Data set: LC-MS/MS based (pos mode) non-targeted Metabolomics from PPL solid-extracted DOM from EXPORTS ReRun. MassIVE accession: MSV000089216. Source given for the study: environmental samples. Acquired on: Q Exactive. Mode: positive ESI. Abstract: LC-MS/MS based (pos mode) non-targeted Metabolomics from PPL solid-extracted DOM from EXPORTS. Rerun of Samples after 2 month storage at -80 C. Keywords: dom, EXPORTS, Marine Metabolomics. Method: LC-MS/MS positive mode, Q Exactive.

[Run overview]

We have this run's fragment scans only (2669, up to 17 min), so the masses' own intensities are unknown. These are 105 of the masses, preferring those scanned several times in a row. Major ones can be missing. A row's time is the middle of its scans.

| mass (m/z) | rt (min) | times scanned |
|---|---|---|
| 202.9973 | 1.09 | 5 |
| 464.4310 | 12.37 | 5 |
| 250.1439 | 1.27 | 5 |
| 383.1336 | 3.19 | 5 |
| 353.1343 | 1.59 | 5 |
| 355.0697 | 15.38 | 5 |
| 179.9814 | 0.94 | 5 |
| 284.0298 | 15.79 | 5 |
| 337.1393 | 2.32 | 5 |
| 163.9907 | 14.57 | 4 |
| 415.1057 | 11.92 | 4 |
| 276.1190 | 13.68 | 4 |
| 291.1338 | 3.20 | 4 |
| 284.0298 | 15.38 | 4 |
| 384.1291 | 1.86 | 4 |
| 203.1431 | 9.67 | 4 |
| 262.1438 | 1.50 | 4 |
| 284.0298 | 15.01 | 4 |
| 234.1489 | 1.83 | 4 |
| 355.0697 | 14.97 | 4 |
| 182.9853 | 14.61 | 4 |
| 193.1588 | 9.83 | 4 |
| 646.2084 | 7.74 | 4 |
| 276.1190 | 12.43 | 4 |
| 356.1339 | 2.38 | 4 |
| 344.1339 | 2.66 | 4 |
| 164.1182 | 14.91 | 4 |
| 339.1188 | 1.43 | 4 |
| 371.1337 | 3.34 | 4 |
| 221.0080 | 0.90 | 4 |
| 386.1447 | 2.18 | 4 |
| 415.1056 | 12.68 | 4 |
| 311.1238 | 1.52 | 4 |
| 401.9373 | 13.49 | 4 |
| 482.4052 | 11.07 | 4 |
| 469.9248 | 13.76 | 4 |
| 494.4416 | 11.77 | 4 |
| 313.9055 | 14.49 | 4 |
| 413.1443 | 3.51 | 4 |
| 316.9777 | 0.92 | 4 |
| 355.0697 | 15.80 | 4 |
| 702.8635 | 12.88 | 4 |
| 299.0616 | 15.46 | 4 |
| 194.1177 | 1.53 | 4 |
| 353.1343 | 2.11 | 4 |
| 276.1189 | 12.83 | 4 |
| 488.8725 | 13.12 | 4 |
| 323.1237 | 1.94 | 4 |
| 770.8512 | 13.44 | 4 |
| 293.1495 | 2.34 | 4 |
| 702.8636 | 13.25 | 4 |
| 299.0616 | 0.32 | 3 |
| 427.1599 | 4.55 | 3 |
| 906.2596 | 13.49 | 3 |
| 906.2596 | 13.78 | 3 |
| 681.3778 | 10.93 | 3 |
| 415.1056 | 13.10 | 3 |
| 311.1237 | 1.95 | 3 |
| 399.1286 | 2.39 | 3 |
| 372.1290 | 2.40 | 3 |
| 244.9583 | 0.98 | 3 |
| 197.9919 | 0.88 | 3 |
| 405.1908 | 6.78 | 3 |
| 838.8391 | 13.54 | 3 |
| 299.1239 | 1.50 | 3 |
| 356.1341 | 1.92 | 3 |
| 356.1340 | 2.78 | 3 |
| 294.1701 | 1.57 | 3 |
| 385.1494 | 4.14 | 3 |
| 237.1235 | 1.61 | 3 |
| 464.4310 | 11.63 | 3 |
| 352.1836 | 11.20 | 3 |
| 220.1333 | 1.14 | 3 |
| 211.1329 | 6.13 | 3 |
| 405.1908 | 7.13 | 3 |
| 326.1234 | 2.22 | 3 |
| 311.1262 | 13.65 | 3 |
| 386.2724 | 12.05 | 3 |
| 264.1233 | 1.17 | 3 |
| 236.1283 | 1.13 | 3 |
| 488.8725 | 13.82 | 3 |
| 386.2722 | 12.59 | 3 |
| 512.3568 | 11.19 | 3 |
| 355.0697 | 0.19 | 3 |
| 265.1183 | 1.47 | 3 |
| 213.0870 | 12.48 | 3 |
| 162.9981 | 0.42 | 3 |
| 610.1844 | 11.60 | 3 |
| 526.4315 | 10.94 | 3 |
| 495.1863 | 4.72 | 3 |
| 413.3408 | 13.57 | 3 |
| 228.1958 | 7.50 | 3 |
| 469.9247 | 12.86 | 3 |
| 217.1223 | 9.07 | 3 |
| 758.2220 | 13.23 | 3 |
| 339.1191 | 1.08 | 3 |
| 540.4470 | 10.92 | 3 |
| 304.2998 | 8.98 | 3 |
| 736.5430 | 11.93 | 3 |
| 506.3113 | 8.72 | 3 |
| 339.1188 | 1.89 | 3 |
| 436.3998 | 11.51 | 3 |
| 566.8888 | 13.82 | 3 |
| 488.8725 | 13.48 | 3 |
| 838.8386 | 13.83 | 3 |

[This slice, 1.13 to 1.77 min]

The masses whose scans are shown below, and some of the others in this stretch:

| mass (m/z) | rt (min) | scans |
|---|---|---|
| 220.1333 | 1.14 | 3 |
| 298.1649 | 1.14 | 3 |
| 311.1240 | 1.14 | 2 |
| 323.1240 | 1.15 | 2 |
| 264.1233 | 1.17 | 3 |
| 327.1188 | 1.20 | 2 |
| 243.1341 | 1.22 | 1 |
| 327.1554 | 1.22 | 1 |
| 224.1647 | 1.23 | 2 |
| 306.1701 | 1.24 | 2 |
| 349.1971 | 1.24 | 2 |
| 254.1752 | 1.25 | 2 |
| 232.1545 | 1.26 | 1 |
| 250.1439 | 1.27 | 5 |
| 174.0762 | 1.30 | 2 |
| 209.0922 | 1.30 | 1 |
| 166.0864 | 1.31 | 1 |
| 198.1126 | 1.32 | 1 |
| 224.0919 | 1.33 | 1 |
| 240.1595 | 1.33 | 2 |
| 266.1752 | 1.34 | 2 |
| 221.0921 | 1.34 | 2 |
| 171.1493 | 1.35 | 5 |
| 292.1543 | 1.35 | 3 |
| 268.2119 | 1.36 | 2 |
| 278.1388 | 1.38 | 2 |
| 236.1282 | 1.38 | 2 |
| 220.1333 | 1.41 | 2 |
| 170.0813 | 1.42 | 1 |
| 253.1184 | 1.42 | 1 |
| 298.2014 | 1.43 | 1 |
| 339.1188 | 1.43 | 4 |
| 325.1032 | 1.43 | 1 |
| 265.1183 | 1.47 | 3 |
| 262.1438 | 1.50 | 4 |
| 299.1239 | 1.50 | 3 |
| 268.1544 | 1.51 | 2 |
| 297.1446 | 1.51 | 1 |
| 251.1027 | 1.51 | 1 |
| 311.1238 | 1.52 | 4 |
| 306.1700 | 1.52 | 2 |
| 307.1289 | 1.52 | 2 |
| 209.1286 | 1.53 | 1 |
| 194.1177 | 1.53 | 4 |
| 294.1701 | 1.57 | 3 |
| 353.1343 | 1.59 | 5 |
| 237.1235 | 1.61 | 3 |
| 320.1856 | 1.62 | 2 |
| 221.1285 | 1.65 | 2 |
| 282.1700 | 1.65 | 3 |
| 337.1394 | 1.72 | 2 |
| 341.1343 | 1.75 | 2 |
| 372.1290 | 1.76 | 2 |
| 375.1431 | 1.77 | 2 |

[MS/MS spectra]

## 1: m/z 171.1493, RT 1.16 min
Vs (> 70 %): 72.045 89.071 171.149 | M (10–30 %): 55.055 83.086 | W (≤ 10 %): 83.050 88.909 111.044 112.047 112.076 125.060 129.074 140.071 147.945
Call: Likely formula C9H18N2O ([M+H]+, ion C9H19N2O+). (p = 0.93).
Fragment ions:
55.055 C4H7+
72.045 C3H6NO+ (loss of C6H13N)
83.050 C5H7O+ (loss of C4H12N2)
83.086 C6H11+ (loss of C3H8N2O)
89.071 C3H9N2O+ (loss of C6H10)
171.149 C9H19N2O+ precursor
Possible structures for C9H18N2O [M+H]+ (probability):
3-Cyclohexyl-1,1-dimethylurea, CN(C)C(=O)NC1CCCCC1, p=43%
something else, p=57%

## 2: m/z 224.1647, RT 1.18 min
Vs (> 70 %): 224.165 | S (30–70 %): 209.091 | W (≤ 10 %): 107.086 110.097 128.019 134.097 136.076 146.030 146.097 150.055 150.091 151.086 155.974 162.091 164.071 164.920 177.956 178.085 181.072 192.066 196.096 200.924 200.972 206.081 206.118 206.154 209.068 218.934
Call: Best ion formula, uncertain: C13H22NO2+. A better scan would help confirm this.

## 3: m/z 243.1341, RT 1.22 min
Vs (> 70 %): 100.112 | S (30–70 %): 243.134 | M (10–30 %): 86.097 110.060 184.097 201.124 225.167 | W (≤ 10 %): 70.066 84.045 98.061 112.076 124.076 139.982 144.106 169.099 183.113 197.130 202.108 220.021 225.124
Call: Likely formula C11H18N2O4 ([M+H]+, ion C11H19N2O4+). (p = 0.71).
Fragment ions:
70.066 C4H8N+
84.045 C4H6NO+
86.097 C5H12N+
98.061 C5H8NO+
100.112 C6H14N+
110.060 C6H8NO+
112.076 C6H10NO+
124.076 C7H10NO+
183.113 C9H15N2O2+ (loss of C2H4O2)
184.097 C9H14NO3+ (loss of C2H5NO)
201.124 C9H17N2O3+ (loss of C2H2O)
202.108 C9H16NO4+ (loss of C2H3N)
225.124 C11H17N2O3+ (loss of H2O)
243.134 C11H19N2O4+ precursor

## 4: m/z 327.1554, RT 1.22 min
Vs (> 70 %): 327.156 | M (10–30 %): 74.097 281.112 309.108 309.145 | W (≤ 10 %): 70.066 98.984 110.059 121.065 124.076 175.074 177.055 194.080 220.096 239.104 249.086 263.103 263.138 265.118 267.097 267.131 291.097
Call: Neutral losses: H2O to 309.145, C8H13NO5 to 124.076. Small ions: 124.076 C7H10NO+, 121.065 C8H9O+. Formula: undetermined. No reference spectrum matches.

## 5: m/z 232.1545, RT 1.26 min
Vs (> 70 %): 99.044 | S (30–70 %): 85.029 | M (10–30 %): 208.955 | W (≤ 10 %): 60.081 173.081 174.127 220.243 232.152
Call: Ion formula C11H22NO4+; adduct and structure open. A better scan would help confirm this. (p = 0.95).
Fragment ions:
85.029 C4H5O2+
99.044 C5H7O2+
173.081 C8H13O4+ (loss of C3H9N)
232.152 C11H22NO4+ precursor

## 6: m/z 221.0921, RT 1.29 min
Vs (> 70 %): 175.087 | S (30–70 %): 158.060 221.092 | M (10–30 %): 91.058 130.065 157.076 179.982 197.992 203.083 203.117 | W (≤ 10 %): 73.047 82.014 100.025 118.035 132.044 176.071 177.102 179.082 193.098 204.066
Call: Likely formula C11H12N2O3 ([M+H]+, ion C11H13N2O3+). (p = 0.84).
Fragment ions:
130.065 C9H8N+ (loss of C2H5NO3)
132.044 C8H6NO+ (loss of C3H7NO2)
157.076 C10H9N2+ (loss of CH2O2 + H2O)
158.060 C10H8NO+ (loss of CH5NO2)
175.087 C10H11N2O+ (loss of CH2O2)
177.102 C10H13N2O+ (loss of CO2)
203.083 C11H11N2O2+ (loss of H2O)
221.092 C11H13N2O3+ precursor
Possible structures for C11H12N2O3 [M+H]+ (probability):
Oxindolylalanine, NC(CC1C(=O)Nc2ccccc21)C(=O)O, p=44%
O=C(O)C1CC2c3ccccc3NOC2N1, p=7%
O=C(O)C1CC2c3ccccc3NC2N1O, p=6%
something else, p=43%

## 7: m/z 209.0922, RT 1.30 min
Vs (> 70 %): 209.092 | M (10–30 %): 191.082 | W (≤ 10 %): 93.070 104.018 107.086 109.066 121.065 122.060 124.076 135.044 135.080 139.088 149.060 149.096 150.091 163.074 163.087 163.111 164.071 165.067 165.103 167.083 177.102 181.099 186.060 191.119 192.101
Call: Ion formula C10H13N2O3+; adduct and structure open. (p = 1.00).
Fragment ions:
93.070 C7H9+
107.086 C8H11+
109.066 C7H9O+
121.065 C8H9O+ (loss of C2H4N2O2)
122.060 C7H8NO+ (loss of C3H5NO2)
124.076 C7H10NO+ (loss of C3H3NO2)
135.044 C8H7O2+ (loss of C2H6N2O)
135.080 C9H11O+ (loss of CH2N2O2)
149.060 C9H9O2+ (loss of CH4N2O)
150.091 C9H12NO+ (loss of CHNO2)
163.087 C9H11N2O+ (loss of CH2O2)
164.071 C9H10NO2+ (loss of CH3NO)
165.067 C8H9N2O2+ (loss of C2H4O)
165.103 C9H13N2O+ (loss of CO2)
167.083 C8H11N2O2+ (loss of C2H2O)
191.082 C10H11N2O2+ (loss of H2O)
209.092 C10H13N2O3+ precursor
Possible structures for C10H12N2O3 [M+H]+ (probability):
Allobarbital, C=CCC1(CC=C)C(=O)NC(=O)NC1=O, p=37%
something else, p=63%

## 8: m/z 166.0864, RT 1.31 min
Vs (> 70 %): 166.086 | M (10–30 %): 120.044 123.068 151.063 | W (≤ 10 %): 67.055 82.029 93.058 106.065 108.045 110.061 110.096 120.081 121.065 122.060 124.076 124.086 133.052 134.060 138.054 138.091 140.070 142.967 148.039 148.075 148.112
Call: Ion formula C9H12NO2+; adduct and structure open. (p = 1.00).
Fragment ions:
67.055 C5H7+ (loss of C4H5NO2)
82.029 C4H4NO+ (loss of C5H8O)
106.065 C7H8N+ (loss of C2H4O2)
108.045 C6H6NO+ (loss of C3H6O)
110.061 C6H8NO+ (loss of C3H4O)
110.096 C7H12N+ (loss of C2O2)
120.044 C7H6NO+ (loss of C2H6O)
120.081 C8H10N+ (loss of CH2O2)
121.065 C8H9O+ (loss of CH3NO)
122.060 C7H8NO+ (loss of C2H4O)
123.068 C7H9NO+•
124.076 C7H10NO+ (loss of C2H2O)
134.060 C8H8NO+ (loss of CH4O)
138.054 C7H8NO2+ (loss of C2H4)
138.091 C8H12NO+ (loss of CO)
140.070 C7H10NO2+ (loss of C2H2)
148.075 C9H10NO+ (loss of H2O)
151.063 C8H9NO2+•
166.086 C9H12NO2+ precursor

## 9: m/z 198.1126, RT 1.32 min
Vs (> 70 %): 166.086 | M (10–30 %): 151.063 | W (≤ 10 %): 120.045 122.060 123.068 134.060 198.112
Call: Likely formula C10H15NO3 ([M+H]+, ion C10H16NO3+). (p = 0.98).
Fragment ions:
120.045 C7H6NO+
122.060 C7H8NO+ (loss of C3H8O2)
151.063 C8H9NO2+•
166.086 C9H12NO2+ (loss of CH4O)
198.112 C10H16NO3+ precursor

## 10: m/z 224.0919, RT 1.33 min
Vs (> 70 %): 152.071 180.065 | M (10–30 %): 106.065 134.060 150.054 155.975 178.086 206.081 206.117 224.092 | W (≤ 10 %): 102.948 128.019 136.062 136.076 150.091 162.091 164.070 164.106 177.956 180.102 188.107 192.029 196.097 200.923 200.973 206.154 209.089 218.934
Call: Ion formula C11H14NO4+; adduct and structure open. (p = 1.00).
Fragment ions:
106.065 C7H8N+
134.060 C8H8NO+ (loss of C3H6O3)
136.076 C8H10NO+ (loss of C3H4O3)
150.054 C8H8NO2+ (loss of C3H6O2)
150.091 C9H12NO+ (loss of C2H2O3)
152.071 C8H10NO2+ (loss of C3H4O2)
162.091 C10H12NO+ (loss of CH2O3)
164.070 C9H10NO2+ (loss of C2H4O2)
178.086 C10H12NO2+ (loss of CH2O2)
180.065 C9H10NO3+ (loss of C2H4O)
180.102 C10H14NO2+ (loss of CO2)
224.092 C11H14NO4+ precursor

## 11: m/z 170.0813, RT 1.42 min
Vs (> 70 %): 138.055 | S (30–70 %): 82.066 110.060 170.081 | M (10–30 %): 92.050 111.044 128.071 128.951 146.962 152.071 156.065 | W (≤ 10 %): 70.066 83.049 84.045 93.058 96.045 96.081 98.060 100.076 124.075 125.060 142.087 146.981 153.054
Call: Ion formula C8H12NO3+; adduct and structure open. (p = 1.00).
Fragment ions:
70.066 C4H8N+
82.066 C5H8N+ (loss of C3H4O3)
83.049 C5H7O+ (loss of C3H5NO2)
84.045 C4H6NO+ (loss of C4H6O2)
92.050 C6H6N+ (loss of C2H6O3)
96.045 C5H6NO+ (loss of C3H6O2)
96.081 C6H10N+ (loss of C2H2O3)
98.060 C5H8NO+ (loss of C3H4O2)
100.076 C5H10NO+ (loss of C3H2O2)
110.060 C6H8NO+ (loss of C2H4O2)
111.044 C6H7O2+ (loss of C2H5NO)
124.075 C7H10NO+ (loss of CH2O2)
125.060 C7H9O2+ (loss of CH3NO)
128.071 C6H10NO2+ (loss of C2H2O)
138.055 C7H8NO2+ (loss of CH4O)
152.071 C8H10NO2+ (loss of H2O)
153.054 C8H9O3+ (loss of NH3)
156.065 C7H10NO3+ (loss of CH2)
170.081 C8H12NO3+ precursor

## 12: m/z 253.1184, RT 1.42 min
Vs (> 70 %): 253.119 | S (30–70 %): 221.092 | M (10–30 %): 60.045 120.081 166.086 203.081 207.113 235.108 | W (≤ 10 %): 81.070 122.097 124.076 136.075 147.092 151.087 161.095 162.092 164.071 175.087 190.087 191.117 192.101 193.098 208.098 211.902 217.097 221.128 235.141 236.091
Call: Likely formula C12H16N2O4 ([M+H]+, ion C12H17N2O4+). (p = 0.92).
Fragment ions:
60.045 C2H6NO+
81.070 C6H9+
120.081 C8H10N+
122.097 C8H12N+
124.076 C7H10NO+
136.075 C8H10NO+
147.092 C9H11N2+
151.087 C8H11N2O+
162.092 C10H12NO+ (loss of C2H5NO3)
164.071 C9H10NO2+ (loss of C3H7NO2)
166.086 C9H12NO2+ (loss of C3H5NO2)
175.087 C10H11N2O+ (loss of C2H6O3)
190.087 C11H12NO2+ (loss of CH5NO2)
191.117 C11H15N2O+ (loss of CH2O3)
192.101 C11H14NO2+ (loss of CH3NO2)
193.098 C10H13N2O2+ (loss of C2H4O2)
207.113 C11H15N2O2+ (loss of CH2O2)
208.098 C11H14NO3+ (loss of CH3NO)
217.097 C12H13N2O2+ (loss of 2 H2O)
221.092 C11H13N2O3+ (loss of CH4O)
235.108 C12H15N2O3+ (loss of H2O)
253.119 C12H17N2O4+ precursor

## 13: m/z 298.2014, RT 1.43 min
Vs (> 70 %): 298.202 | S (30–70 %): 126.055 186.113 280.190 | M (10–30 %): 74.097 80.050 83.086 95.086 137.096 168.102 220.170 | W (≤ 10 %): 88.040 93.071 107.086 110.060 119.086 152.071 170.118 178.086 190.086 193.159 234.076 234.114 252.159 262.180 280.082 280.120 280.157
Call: Ion formula C16H28NO4+; adduct and structure open. (p = 1.00).
Fragment ions:
74.097 C4H12N+
80.050 C5H6N+
83.086 C6H11+
88.040 C3H6NO2+
93.071 C7H9+
95.086 C7H11+
107.086 C8H11+
110.060 C6H8NO+
119.086 C9H11+
126.055 C6H8NO2+
137.096 C9H13O+
152.071 C8H10NO2+
168.102 C9H14NO2+
170.118 C9H16NO2+
186.113 C9H16NO3+
193.159 C13H21O+
220.170 C14H22NO+ (loss of C2H6O3)
252.159 C14H22NO3+ (loss of C2H6O)
262.180 C16H24NO2+ (loss of 2 H2O)
298.202 C16H28NO4+ precursor

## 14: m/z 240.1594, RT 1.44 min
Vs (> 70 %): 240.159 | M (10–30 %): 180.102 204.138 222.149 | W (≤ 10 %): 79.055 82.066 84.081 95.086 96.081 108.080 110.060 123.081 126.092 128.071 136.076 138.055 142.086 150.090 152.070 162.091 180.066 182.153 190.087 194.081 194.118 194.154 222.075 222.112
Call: Ion formula C13H22NO3+; adduct and structure open. (p = 0.98).
Fragment ions:
79.055 C6H7+
82.066 C5H8N+
84.081 C5H10N+
95.086 C7H11+
96.081 C6H10N+
108.080 C7H10N+
110.060 C6H8NO+
123.081 C8H11O+
126.092 C7H12NO+
128.071 C6H10NO2+
136.076 C8H10NO+
138.055 C7H8NO2+
142.086 C7H12NO2+ (loss of C6H10O)
152.070 C8H10NO2+ (loss of C5H12O)
180.102 C10H14NO2+ (loss of C3H8O)
194.118 C11H16NO2+ (loss of C2H6O)
194.154 C12H20NO+ (loss of CH2O2)
204.138 C13H18NO+ (loss of 2 H2O)
222.149 C13H20NO2+ (loss of H2O)
240.159 C13H22NO3+ precursor

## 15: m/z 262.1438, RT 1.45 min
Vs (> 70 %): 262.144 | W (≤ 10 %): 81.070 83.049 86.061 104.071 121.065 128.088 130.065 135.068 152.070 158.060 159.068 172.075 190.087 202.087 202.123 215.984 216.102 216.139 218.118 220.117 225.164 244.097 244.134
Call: Ion formula C15H20NO3+; adduct and structure open. (p = 0.98).
Fragment ions:
81.070 C6H9+
83.049 C5H7O+
86.061 C4H8NO+
104.071 C4H10NO2+
121.065 C8H9O+
130.065 C9H8N+
135.068 C8H9NO+•
158.060 C10H8NO+
159.068 C10H9NO+•
190.087 C11H12NO2+ (loss of C4H8O)
202.087 C12H12NO2+ (loss of C3H8O)
202.123 C13H16NO+ (loss of C2H4O2)
216.102 C13H14NO2+ (loss of C2H6O)
216.139 C14H18NO+ (loss of CH2O2)
218.118 C13H16NO2+ (loss of C2H4O)
244.134 C15H18NO2+ (loss of H2O)
262.144 C15H20NO3+ precursor

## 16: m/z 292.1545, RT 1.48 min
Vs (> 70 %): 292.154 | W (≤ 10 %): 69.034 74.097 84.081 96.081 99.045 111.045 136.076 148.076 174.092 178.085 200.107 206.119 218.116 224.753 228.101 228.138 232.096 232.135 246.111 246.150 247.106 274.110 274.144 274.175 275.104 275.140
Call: Ion formula C16H22NO4+; adduct and structure open. (p = 0.98).
Fragment ions:
69.034 C4H5O+
74.097 C4H12N+
84.081 C5H10N+
96.081 C6H10N+
99.045 C5H7O2+
111.045 C6H7O2+
136.076 C8H10NO+
148.076 C9H10NO+
174.092 C11H12NO+
200.107 C13H14NO+ (loss of C3H8O3)
206.119 C12H16NO2+ (loss of C4H6O2)
232.135 C14H18NO2+ (loss of C2H4O2)
246.150 C15H20NO2+ (loss of CH2O2)
274.144 C16H20NO3+ (loss of H2O)
292.154 C16H22NO4+ precursor

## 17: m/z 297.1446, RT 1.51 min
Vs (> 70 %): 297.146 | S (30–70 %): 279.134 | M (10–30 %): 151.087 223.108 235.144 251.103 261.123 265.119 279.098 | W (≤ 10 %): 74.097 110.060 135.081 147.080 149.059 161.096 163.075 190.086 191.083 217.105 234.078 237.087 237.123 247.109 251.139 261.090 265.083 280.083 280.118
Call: Ion formula C14H21N2O5+; adduct and structure open. (p = 0.99).
Fragment ions:
74.097 C4H12N+
110.060 C6H8NO+
135.081 C9H11O+
147.080 C10H11O+
151.087 C8H11N2O+
161.096 C11H13O+
163.075 C10H11O2+
190.086 C11H12NO2+
191.083 C10H11N2O2+
223.108 C11H15N2O3+ (loss of C3H6O2)
234.078 C12H12NO4+
235.144 C13H19N2O2+ (loss of CH2O3)
237.087 C11H13N2O4+ (loss of C3H8O)
237.123 C12H17N2O3+ (loss of C2H4O2)
247.109 C13H15N2O3+
251.103 C12H15N2O4+ (loss of C2H6O)
251.139 C13H19N2O3+ (loss of CH2O2)
261.123 C14H17N2O3+ (loss of 2 H2O)
265.119 C13H17N2O4+ (loss of CH4O)
279.134 C14H19N2O4+ (loss of H2O)
280.118 C14H18NO5+ (loss of NH3)
297.146 C14H21N2O5+ precursor

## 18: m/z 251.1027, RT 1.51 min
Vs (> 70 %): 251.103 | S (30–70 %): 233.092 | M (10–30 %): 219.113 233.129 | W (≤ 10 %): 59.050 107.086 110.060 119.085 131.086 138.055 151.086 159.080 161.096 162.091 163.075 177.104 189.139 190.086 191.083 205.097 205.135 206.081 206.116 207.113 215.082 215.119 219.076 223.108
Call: Ion formula C12H15N2O4+; adduct and structure open. (p = 0.98).
Fragment ions:
59.050 C3H7O+
107.086 C8H11+
110.060 C6H8NO+
119.085 C9H11+
131.086 C10H11+
138.055 C7H8NO2+
151.086 C8H11N2O+
159.080 C11H11O+ (loss of CH4N2O3)
161.096 C11H13O+ (loss of CH2N2O3)
162.091 C10H12NO+ (loss of C2H3NO3)
190.086 C11H12NO2+ (loss of CH3NO2)
205.097 C11H13N2O2+ (loss of CH2O2)
206.081 C11H12NO3+ (loss of CH3NO)
207.113 C11H15N2O2+ (loss of CO2)
215.082 C12H11N2O2+ (loss of 2 H2O)
219.076 C11H11N2O3+ (loss of CH4O)
223.108 C11H15N2O3+ (loss of CO)
233.092 C12H13N2O3+ (loss of H2O)
251.103 C12H15N2O4+ precursor

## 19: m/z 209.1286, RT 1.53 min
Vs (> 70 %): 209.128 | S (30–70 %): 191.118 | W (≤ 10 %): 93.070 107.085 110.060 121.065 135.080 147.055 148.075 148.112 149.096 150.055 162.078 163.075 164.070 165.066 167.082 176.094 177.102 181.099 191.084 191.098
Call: Ion formula C11H17N2O2+; adduct and structure open. (p = 0.99).
Fragment ions:
107.085 C8H11+
110.060 C6H8NO+ (loss of C5H9NO)
121.065 C8H9O+ (loss of C3H8N2O)
148.112 C10H14N+ (loss of CH3NO2)
149.096 C10H13O+ (loss of CH4N2O)
163.075 C10H11O2+ (loss of CH6N2)
164.070 C9H10NO2+ (loss of C2H7N)
165.066 C8H9N2O2+ (loss of C3H8)
167.082 C8H11N2O2+ (loss of C3H6)
177.102 C10H13N2O+ (loss of CH4O)
191.118 C11H15N2O+ (loss of H2O)
209.128 C11H17N2O2+ precursor

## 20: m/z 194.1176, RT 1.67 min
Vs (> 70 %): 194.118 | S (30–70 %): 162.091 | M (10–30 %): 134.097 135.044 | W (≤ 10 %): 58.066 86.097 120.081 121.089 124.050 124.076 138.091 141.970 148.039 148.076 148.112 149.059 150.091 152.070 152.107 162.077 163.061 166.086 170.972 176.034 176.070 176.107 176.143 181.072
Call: Ion formula C11H16NO2+; adduct and structure open. (p = 0.99).
Fragment ions:
58.066 C3H8N+
86.097 C5H12N+
120.081 C8H10N+ (loss of C3H6O2)
121.089 C8H11N+•
124.076 C7H10NO+ (loss of C4H6O)
134.097 C9H12N+ (loss of C2H4O2)
135.044 C8H7O2+ (loss of C3H9N)
138.091 C8H12NO+ (loss of C3H4O)
148.076 C9H10NO+ (loss of C2H6O)
148.112 C10H14N+ (loss of CH2O2)
149.059 C9H9O2+ (loss of C2H7N)
150.091 C9H12NO+ (loss of C2H4O)
152.070 C8H10NO2+ (loss of C3H6)
152.107 C9H14NO+ (loss of C2H2O)
162.091 C10H12NO+ (loss of CH4O)
166.086 C9H12NO2+ (loss of C2H4)
176.107 C11H14NO+ (loss of H2O)
194.118 C11H16NO2+ precursor

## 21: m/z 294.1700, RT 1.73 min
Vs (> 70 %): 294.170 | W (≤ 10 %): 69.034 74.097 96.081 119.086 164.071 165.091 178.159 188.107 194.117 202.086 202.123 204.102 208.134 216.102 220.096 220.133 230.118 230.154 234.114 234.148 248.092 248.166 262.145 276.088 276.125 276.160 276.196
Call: Ion formula C16H24NO4+; adduct and structure open. (p = 0.95).
Fragment ions:
69.034 C4H5O+
74.097 C4H12N+
96.081 C6H10N+
119.086 C9H11+
164.071 C9H10NO2+
165.091 C10H13O2+
178.159 C12H20N+
188.107 C12H14NO+
202.123 C13H16NO+ (loss of C3H8O3)
204.102 C12H14NO2+ (loss of C4H10O2)
208.134 C12H18NO2+ (loss of C4H6O2)
216.102 C13H14NO2+
220.133 C13H18NO2+ (loss of C3H6O2)
230.118 C14H16NO2+
230.154 C15H20NO+ (loss of CH2O2 + H2O)
234.114 C13H16NO3+ (loss of C3H8O)
248.166 C15H22NO2+ (loss of CH2O2)
262.145 C15H20NO3+ (loss of CH4O)
276.160 C16H22NO3+ (loss of H2O)
294.170 C16H24NO4+ precursor

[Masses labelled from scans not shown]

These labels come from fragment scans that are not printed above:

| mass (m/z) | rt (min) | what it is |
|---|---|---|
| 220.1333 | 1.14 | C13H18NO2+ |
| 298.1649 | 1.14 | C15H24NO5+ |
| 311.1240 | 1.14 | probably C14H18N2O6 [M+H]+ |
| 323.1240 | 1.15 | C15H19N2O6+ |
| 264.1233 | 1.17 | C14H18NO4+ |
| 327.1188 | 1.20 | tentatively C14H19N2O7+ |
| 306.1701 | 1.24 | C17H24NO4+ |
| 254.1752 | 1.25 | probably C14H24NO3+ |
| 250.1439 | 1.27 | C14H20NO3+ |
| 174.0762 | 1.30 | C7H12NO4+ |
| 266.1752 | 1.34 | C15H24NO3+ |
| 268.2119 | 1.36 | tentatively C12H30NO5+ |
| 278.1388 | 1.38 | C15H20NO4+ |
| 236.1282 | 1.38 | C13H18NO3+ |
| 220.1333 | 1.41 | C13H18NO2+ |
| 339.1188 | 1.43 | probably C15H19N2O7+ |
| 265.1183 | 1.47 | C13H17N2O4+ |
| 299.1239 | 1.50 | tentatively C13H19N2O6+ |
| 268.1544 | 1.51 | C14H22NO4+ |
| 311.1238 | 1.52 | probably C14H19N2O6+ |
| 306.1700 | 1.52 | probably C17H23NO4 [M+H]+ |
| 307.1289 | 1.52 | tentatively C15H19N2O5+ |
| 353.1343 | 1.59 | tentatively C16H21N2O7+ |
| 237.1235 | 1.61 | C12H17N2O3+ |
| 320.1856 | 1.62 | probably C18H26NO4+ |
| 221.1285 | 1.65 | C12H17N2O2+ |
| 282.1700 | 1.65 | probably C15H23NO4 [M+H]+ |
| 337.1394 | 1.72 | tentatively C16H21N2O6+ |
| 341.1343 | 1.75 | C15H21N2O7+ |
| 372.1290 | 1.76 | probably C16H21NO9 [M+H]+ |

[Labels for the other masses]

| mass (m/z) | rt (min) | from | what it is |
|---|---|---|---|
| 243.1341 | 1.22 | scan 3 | probably C11H18N2O4 [M+H]+ |
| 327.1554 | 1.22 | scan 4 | not assigned |
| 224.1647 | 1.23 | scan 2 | tentatively C13H22NO2+ |
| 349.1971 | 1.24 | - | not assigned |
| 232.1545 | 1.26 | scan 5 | probably C11H22NO4+ |
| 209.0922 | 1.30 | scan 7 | C10H13N2O3+ |
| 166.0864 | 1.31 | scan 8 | C9H12NO2+ |
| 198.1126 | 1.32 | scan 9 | probably C10H15NO3 [M+H]+ |
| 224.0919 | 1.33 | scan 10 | C11H14NO4+ |
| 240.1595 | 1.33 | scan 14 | C13H22NO3+ |
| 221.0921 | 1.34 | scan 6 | probably C11H12N2O3 [M+H]+ |
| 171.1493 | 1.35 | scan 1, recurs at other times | probably C9H18N2O [M+H]+ (perhaps background, or a peak's tail) |
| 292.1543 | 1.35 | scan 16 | C16H22NO4+ |
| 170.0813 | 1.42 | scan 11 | C8H12NO3+ |
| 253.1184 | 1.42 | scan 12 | probably C12H16N2O4 [M+H]+ |
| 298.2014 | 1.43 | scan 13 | C16H28NO4+ |
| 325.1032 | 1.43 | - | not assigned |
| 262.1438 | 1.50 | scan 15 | C15H20NO3+ |
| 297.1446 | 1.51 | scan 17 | C14H21N2O5+ |
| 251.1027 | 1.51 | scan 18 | C12H15N2O4+ |
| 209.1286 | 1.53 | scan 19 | C11H17N2O2+ |
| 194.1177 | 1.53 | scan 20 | C11H16NO2+ |
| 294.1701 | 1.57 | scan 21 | C16H24NO4+ |
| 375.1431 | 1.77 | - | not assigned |